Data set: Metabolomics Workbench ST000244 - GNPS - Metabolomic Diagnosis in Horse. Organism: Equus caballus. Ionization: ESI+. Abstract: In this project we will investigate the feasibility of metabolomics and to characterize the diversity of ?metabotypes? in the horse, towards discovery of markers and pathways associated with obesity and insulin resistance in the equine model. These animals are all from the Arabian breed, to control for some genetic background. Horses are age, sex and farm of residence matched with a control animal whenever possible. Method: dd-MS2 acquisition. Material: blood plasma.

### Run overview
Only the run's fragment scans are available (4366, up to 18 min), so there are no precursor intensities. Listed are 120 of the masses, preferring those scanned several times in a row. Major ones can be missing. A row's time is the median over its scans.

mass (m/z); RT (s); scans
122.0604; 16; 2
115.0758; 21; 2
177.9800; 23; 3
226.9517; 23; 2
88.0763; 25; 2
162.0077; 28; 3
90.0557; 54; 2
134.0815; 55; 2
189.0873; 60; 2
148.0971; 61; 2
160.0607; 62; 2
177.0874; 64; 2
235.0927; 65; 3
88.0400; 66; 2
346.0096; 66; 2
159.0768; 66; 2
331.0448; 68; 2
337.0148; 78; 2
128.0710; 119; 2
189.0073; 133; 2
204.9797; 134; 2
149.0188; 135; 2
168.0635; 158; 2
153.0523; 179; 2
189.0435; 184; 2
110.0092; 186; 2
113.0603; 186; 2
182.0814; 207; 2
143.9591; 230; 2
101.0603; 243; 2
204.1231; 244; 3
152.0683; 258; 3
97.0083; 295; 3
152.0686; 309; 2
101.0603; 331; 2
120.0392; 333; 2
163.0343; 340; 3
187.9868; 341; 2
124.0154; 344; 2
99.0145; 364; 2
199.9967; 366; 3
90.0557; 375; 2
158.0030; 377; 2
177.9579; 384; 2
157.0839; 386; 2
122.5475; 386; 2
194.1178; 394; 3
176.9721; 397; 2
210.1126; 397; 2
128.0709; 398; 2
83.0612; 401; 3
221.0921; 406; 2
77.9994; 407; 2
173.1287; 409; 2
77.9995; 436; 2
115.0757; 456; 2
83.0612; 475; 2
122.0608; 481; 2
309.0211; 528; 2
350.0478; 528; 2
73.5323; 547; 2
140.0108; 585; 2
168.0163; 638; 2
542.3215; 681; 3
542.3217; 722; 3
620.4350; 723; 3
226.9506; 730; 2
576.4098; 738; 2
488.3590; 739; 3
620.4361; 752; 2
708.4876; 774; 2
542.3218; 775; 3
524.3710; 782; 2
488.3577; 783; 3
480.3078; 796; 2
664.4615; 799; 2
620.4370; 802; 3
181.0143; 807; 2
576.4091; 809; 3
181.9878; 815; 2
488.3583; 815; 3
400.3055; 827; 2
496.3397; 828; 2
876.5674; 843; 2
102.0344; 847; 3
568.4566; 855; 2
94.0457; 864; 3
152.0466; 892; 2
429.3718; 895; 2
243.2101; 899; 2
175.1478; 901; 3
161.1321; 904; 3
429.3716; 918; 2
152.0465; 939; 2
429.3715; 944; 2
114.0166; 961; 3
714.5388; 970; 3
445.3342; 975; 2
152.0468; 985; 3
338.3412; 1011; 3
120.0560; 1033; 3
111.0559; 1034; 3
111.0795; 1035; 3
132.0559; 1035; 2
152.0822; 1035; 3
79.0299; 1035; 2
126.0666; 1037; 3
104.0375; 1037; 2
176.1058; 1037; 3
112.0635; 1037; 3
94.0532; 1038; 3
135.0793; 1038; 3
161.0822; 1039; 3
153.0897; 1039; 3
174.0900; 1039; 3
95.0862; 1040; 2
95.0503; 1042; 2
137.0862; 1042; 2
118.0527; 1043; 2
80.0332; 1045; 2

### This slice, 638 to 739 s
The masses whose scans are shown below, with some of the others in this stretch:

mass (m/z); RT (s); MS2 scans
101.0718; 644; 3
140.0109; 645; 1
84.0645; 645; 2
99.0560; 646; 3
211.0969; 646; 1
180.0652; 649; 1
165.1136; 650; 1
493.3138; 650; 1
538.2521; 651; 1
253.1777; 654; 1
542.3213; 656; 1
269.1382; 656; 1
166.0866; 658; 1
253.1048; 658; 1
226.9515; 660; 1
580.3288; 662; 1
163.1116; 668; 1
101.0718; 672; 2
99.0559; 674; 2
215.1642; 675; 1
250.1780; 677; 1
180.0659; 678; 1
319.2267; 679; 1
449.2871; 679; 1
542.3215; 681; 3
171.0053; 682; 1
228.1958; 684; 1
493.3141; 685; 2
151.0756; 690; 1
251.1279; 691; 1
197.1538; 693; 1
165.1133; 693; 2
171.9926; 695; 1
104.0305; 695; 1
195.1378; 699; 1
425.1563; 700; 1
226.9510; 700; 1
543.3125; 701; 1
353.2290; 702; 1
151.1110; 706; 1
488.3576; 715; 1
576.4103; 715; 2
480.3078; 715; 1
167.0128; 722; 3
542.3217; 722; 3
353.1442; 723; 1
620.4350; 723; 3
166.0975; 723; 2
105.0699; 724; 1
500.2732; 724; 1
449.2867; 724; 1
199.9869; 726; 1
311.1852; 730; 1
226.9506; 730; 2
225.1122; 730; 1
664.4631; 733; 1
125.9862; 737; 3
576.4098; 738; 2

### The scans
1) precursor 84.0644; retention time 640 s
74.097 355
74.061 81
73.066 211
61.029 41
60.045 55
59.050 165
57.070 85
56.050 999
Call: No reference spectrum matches. No formula scored well.

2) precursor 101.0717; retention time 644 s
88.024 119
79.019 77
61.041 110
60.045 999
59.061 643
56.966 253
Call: Ion formula probably C4H9N2O+.

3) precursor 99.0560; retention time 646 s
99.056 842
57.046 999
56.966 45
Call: Ion C4H7N2O+, likely [M+H]+ of C4H6N2O; structure open.
Ranked candidates for C4H6N2O [M+H]+: 3,5-dimethyl-1,2,4-oxadiazole, Cc1noc(C)n1 0.12; none of these 0.88

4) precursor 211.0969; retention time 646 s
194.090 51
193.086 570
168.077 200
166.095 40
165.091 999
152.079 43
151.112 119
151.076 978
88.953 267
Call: Fragment formulas: 193.086 C11H13O3+, 165.091 C10H13O2+, 151.076 C9H11O2+. Ion C11H15O4+, likely [M+H]+ of C11H14O4; structure open. Class: Phenylpropanoic acids.
Ranked candidates for C11H14O4 [M+H]+: 3-(3,5-dimethoxyphenyl)propanoic acid, COc1cc(CCC(=O)O)cc(OC)c1 0.38; none of these 0.62

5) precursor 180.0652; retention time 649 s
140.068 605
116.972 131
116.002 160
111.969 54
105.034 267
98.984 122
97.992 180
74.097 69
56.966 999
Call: Composition C9H10NO3+; not identified further. Some main peaks are unassigned, so the spectrum may be mixed.

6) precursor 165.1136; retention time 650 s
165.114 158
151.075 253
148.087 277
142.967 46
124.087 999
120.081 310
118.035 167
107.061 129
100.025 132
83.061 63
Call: Composition C8H13N4+; not identified further.

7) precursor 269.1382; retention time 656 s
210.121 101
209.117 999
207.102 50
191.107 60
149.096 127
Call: Peaks explained: 209.117 C12H17O3+, 207.102 C12H15O3+, 191.107 C12H15O2+, 149.096 C10H13O+. Composition C14H21O5+; not identified further.

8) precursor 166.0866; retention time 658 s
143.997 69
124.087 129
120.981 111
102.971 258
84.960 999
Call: Composition C9H12NO2+; not identified further. Some main peaks are unassigned, so the spectrum may be mixed.

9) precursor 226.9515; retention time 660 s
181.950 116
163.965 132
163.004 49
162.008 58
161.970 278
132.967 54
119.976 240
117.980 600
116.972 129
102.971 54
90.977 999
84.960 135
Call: Reads as salt cluster ion.

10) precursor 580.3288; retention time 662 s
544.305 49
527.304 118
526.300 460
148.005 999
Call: Ion C29H51NNaO7S+, likely [M+Na]+ of C29H51NO7S; structure open. Class: Steroids and steroid derivatives.

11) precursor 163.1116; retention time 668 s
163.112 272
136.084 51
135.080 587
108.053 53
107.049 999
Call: Assigned product ions: 135.080 C9H11O+, 107.049 C7H7O+. Composition C11H15O+; not identified further.
Ranked candidates for C11H16O2 [M+H-H2O]+: 1-(4-ethoxyphenyl)propan-1-ol, CCOc1ccc(C(O)CC)cc1 0.18; none of these 0.82

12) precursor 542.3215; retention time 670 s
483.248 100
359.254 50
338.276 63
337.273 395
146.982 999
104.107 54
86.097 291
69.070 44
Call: Ion C26H50NNaO7P+, likely [M+Na]+ of C26H50NO7P; structure open. Class: Glycerophospholipids.

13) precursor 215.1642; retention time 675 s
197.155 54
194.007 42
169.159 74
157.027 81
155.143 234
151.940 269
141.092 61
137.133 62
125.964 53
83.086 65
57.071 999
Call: Fragment formulas: 169.159 C11H21O+, 155.143 C10H19O+, 57.071 C4H9+. Ion C12H23O3+, likely [M+H]+ of C12H22O3; structure open.

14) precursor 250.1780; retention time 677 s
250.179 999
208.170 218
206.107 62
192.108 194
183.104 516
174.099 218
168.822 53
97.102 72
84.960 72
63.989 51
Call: Composition C13H25NNaO2+; not identified further. Another ion of the same compound would help confirm this.

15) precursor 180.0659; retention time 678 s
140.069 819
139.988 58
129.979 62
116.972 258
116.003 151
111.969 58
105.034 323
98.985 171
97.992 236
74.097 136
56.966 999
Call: Ion formula probably C9H10NO3+. Some main peaks are unassigned, so the spectrum may be mixed.

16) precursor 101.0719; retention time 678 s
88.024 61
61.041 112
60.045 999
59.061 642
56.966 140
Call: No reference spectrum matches. No formula scored well. Precursor loses C2H2O to 59.061. Small ions: 60.045 C2H6NO+, 59.061 C2H7N2+.

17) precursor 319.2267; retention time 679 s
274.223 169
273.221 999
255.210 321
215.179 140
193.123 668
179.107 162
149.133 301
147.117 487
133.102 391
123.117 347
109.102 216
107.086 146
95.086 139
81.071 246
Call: Ion C20H31O3+, likely [M+H]+ of C20H30O3; structure open. Class: Prenol lipids.
Ranked candidates: Isosteviol, CC12CCC3C(CCC4C(C)(C(=O)O)CCCC34C)(CC1=O)C2 as [M+H]+ 0.23; Steviol, C=C1CC23CCC4C(C)(C(=O)O)CCCC4(C)C2CCC1(O)C3 as [M+H]+ 0.15; C=C1CCC2C(C)(C(=O)O)CCCC2(C)C1CCC(=CCO)CO as [M+H-H2O]+ 0.04; none of these 0.58

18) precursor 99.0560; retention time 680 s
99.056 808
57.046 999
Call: Ion C4H7N2O+, likely [M+H]+ of C4H6N2O; structure open.
Ranked candidates for C4H6N2O [M+H]+: 3,5-dimethyl-1,2,4-oxadiazole, Cc1noc(C)n1 0.12; none of these 0.88

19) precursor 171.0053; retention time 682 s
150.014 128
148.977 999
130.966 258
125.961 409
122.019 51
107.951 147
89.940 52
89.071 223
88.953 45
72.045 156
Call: Reads as inorganic or metal-containing ion.

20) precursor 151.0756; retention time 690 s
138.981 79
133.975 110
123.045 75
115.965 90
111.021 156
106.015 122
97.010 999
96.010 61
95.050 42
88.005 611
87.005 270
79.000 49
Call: Ion formula probably C9H11O2+. The call may need more than this one scan. Some main peaks are unassigned, so the spectrum may be mixed.

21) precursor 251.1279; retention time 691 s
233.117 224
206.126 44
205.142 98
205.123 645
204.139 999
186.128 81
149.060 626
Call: Assigned ions: 205.123 C13H17O2+, 149.060 C9H9O2+. Ion C14H19O4+, likely [M+H]+ of C14H18O4; structure open.

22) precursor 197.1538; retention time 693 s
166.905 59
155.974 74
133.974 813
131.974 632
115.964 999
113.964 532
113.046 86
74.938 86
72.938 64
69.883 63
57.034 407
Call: Ion formula probably C12H21O2+. The call may need more than this one scan. Some main peaks are unassigned, so the spectrum may be mixed.

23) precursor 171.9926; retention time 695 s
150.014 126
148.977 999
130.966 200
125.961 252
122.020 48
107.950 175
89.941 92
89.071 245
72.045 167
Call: Reads as inorganic or metal-containing ion.

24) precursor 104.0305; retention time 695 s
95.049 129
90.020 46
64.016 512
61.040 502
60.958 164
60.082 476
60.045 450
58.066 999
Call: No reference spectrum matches. No formula scored well.

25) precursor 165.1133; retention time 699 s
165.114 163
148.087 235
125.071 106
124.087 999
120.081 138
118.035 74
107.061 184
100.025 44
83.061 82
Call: Composition C8H13N4+; not identified further.

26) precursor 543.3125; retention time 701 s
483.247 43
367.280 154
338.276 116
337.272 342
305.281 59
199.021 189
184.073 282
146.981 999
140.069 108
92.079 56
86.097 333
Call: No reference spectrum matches. No formula scored well. Precursor loses C6H8O6 to 367.280. Small ions: 86.097 C5H12N+.

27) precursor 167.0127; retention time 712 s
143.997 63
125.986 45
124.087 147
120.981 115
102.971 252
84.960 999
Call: Probably not a sample metabolite as such: calcium adduct ion, CaC5H7N2O2+.

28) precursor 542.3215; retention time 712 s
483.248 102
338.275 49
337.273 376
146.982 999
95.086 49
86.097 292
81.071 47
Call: Assigned product ions: 483.248 C23H41NaO7P+, 146.982 C2H5NaO4P+, 95.086 C7H11+, 86.097 C5H12N+. Probably LPC 18:2, C26H50NO7P, as [M+Na]+.

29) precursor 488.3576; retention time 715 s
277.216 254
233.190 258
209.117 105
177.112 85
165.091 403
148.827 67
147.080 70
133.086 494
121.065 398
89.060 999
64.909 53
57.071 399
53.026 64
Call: Likely CC(C)(C)CC(C)(C)c1ccc(OCCOCCOCCOCCOCCOCCO)cc1 (C26H46O7, [M+NH4]+). Class: Benzene and substituted derivatives.
Ranked candidates for C26H46O7 [M+NH4]+: CC(C)(C)CC(C)(C)c1ccc(OCCOCCOCCOCCOCCOCCO)cc1 0.77; none of these 0.23

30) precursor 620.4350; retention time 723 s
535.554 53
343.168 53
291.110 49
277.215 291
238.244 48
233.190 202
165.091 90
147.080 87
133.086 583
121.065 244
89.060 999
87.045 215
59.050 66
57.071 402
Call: Tentatively CCCCCCCCc1ccc(OCCOCCOCCOCCOCCOCCOCCOCCOCCO)cc1 or a related isomer (C32H58O10, [M+NH4]+).

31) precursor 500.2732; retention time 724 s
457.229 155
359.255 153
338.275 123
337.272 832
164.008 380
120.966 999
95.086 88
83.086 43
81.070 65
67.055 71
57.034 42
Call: Peaks explained: 359.255 C21H36NaO3+, 337.272 C19H38NaO3+, 164.008 C2H8NNaO4P+. Composition C23H44NNaO7P+; not identified further. Class: Glycerophospholipids.

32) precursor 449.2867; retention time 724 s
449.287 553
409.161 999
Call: Ion formula probably C24H42NaO6+. Another ion of the same compound would help confirm this. Some main peaks are unassigned, so the spectrum may be mixed.

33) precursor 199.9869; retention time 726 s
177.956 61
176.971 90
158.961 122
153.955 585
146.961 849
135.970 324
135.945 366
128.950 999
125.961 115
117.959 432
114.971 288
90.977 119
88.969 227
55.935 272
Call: Reads as inorganic or metal-containing ion.

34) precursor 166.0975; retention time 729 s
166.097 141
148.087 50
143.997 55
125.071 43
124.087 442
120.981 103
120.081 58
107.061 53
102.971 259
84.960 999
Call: Ion formula probably C8H12N3O+. The call may need more than this one scan. Some main peaks are unassigned, so the spectrum may be mixed.

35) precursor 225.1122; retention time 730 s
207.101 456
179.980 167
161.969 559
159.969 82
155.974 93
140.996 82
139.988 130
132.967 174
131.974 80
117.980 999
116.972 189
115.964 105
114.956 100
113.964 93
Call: Ion C12H17O4+, likely [M+H]+ of C12H16O4; structure open. Some main peaks are unassigned, so the spectrum may be mixed.

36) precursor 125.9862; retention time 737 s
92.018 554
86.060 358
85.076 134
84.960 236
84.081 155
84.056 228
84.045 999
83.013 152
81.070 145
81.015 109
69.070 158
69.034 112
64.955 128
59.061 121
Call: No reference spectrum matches. No formula scored well.

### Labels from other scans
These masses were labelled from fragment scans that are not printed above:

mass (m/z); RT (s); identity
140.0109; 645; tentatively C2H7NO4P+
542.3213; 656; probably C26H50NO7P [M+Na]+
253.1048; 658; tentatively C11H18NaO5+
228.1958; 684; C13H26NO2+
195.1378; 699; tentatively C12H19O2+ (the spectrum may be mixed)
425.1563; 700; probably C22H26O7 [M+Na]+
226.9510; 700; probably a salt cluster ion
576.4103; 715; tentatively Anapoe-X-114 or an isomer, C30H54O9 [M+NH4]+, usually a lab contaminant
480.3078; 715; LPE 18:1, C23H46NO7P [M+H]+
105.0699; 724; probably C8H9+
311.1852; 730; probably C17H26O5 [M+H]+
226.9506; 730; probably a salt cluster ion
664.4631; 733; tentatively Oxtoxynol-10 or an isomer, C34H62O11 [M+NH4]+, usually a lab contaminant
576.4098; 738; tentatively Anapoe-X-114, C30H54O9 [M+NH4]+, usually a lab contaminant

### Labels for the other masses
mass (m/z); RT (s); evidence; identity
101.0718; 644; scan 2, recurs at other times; tentatively C4H9N2O+ (perhaps background, or a peak's tail)
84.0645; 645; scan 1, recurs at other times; unlabelled (perhaps background, or a peak's tail)
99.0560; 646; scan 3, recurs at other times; probably C4H6N2O [M+H]+ (perhaps background, or a peak's tail)
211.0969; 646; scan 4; probably C11H14O4 [M+H]+
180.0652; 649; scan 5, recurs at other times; probably C9H10NO3+ (the spectrum may be mixed) (perhaps background, or a peak's tail)
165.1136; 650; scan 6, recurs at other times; C8H13N4+ (perhaps background, or a peak's tail)
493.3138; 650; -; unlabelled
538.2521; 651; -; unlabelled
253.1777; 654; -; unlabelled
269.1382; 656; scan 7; C14H21O5+
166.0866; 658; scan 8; probably C9H12NO2+ (the spectrum may be mixed)
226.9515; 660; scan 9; probably a salt cluster ion
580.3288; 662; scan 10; probably C29H51NO7S [M+Na]+
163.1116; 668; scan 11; C11H15O+
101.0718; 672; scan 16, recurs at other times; unlabelled (perhaps background, or a peak's tail)
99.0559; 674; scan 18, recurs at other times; probably C4H6N2O [M+H]+ (perhaps background, or a peak's tail)
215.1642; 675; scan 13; probably C12H22O3 [M+H]+
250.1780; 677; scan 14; probably C13H25NNaO2+
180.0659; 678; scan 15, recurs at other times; tentatively C9H10NO3+ (the spectrum may be mixed) (perhaps background, or a peak's tail)
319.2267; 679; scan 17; probably C20H30O3 [M+H]+
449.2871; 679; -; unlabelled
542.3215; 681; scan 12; probably C26H50NO7P [M+Na]+
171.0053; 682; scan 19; probably an inorganic or metal-containing ion
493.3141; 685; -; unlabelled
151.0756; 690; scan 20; tentatively C9H11O2+ (the spectrum may be mixed)
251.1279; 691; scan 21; probably C14H18O4 [M+H]+
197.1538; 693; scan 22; tentatively C12H21O2+ (the spectrum may be mixed)
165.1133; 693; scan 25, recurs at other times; C8H13N4+ (perhaps background, or a peak's tail)
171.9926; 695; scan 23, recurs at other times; probably an inorganic or metal-containing ion (perhaps background, or a peak's tail)
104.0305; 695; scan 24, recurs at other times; unlabelled (perhaps background, or a peak's tail)
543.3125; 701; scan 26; unlabelled
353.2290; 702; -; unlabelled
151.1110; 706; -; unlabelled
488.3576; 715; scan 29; likely CC(C)(C)CC(C)(C)c1ccc(OCCOCCOCCOCCOCCOCCO)cc1, C26H46O7 [M+NH4]+, usually a lab contaminant
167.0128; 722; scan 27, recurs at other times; probably a calcium adduct ion (perhaps background, or a peak's tail)
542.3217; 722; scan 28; likely LPC 18:2, C26H50NO7P [M+Na]+
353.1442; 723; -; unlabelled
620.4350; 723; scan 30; tentatively CCCCCCCCc1ccc(OCCOCCOCCOCCOCCOCCOCCOCCOCCO)cc1 or an isomer, C32H58O10 [M+NH4]+, usually a lab contaminant
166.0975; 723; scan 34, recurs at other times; tentatively C8H12N3O+ (the spectrum may be mixed) (perhaps background, or a peak's tail)
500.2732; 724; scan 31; C23H44NNaO7P+
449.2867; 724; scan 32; tentatively C24H42NaO6+ (the spectrum may be mixed)
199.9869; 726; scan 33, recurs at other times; probably an inorganic or metal-containing ion (perhaps background, or a peak's tail)
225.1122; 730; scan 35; probably C12H16O4 [M+H]+ (the spectrum may be mixed)
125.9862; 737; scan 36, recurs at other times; unlabelled (perhaps background, or a peak's tail)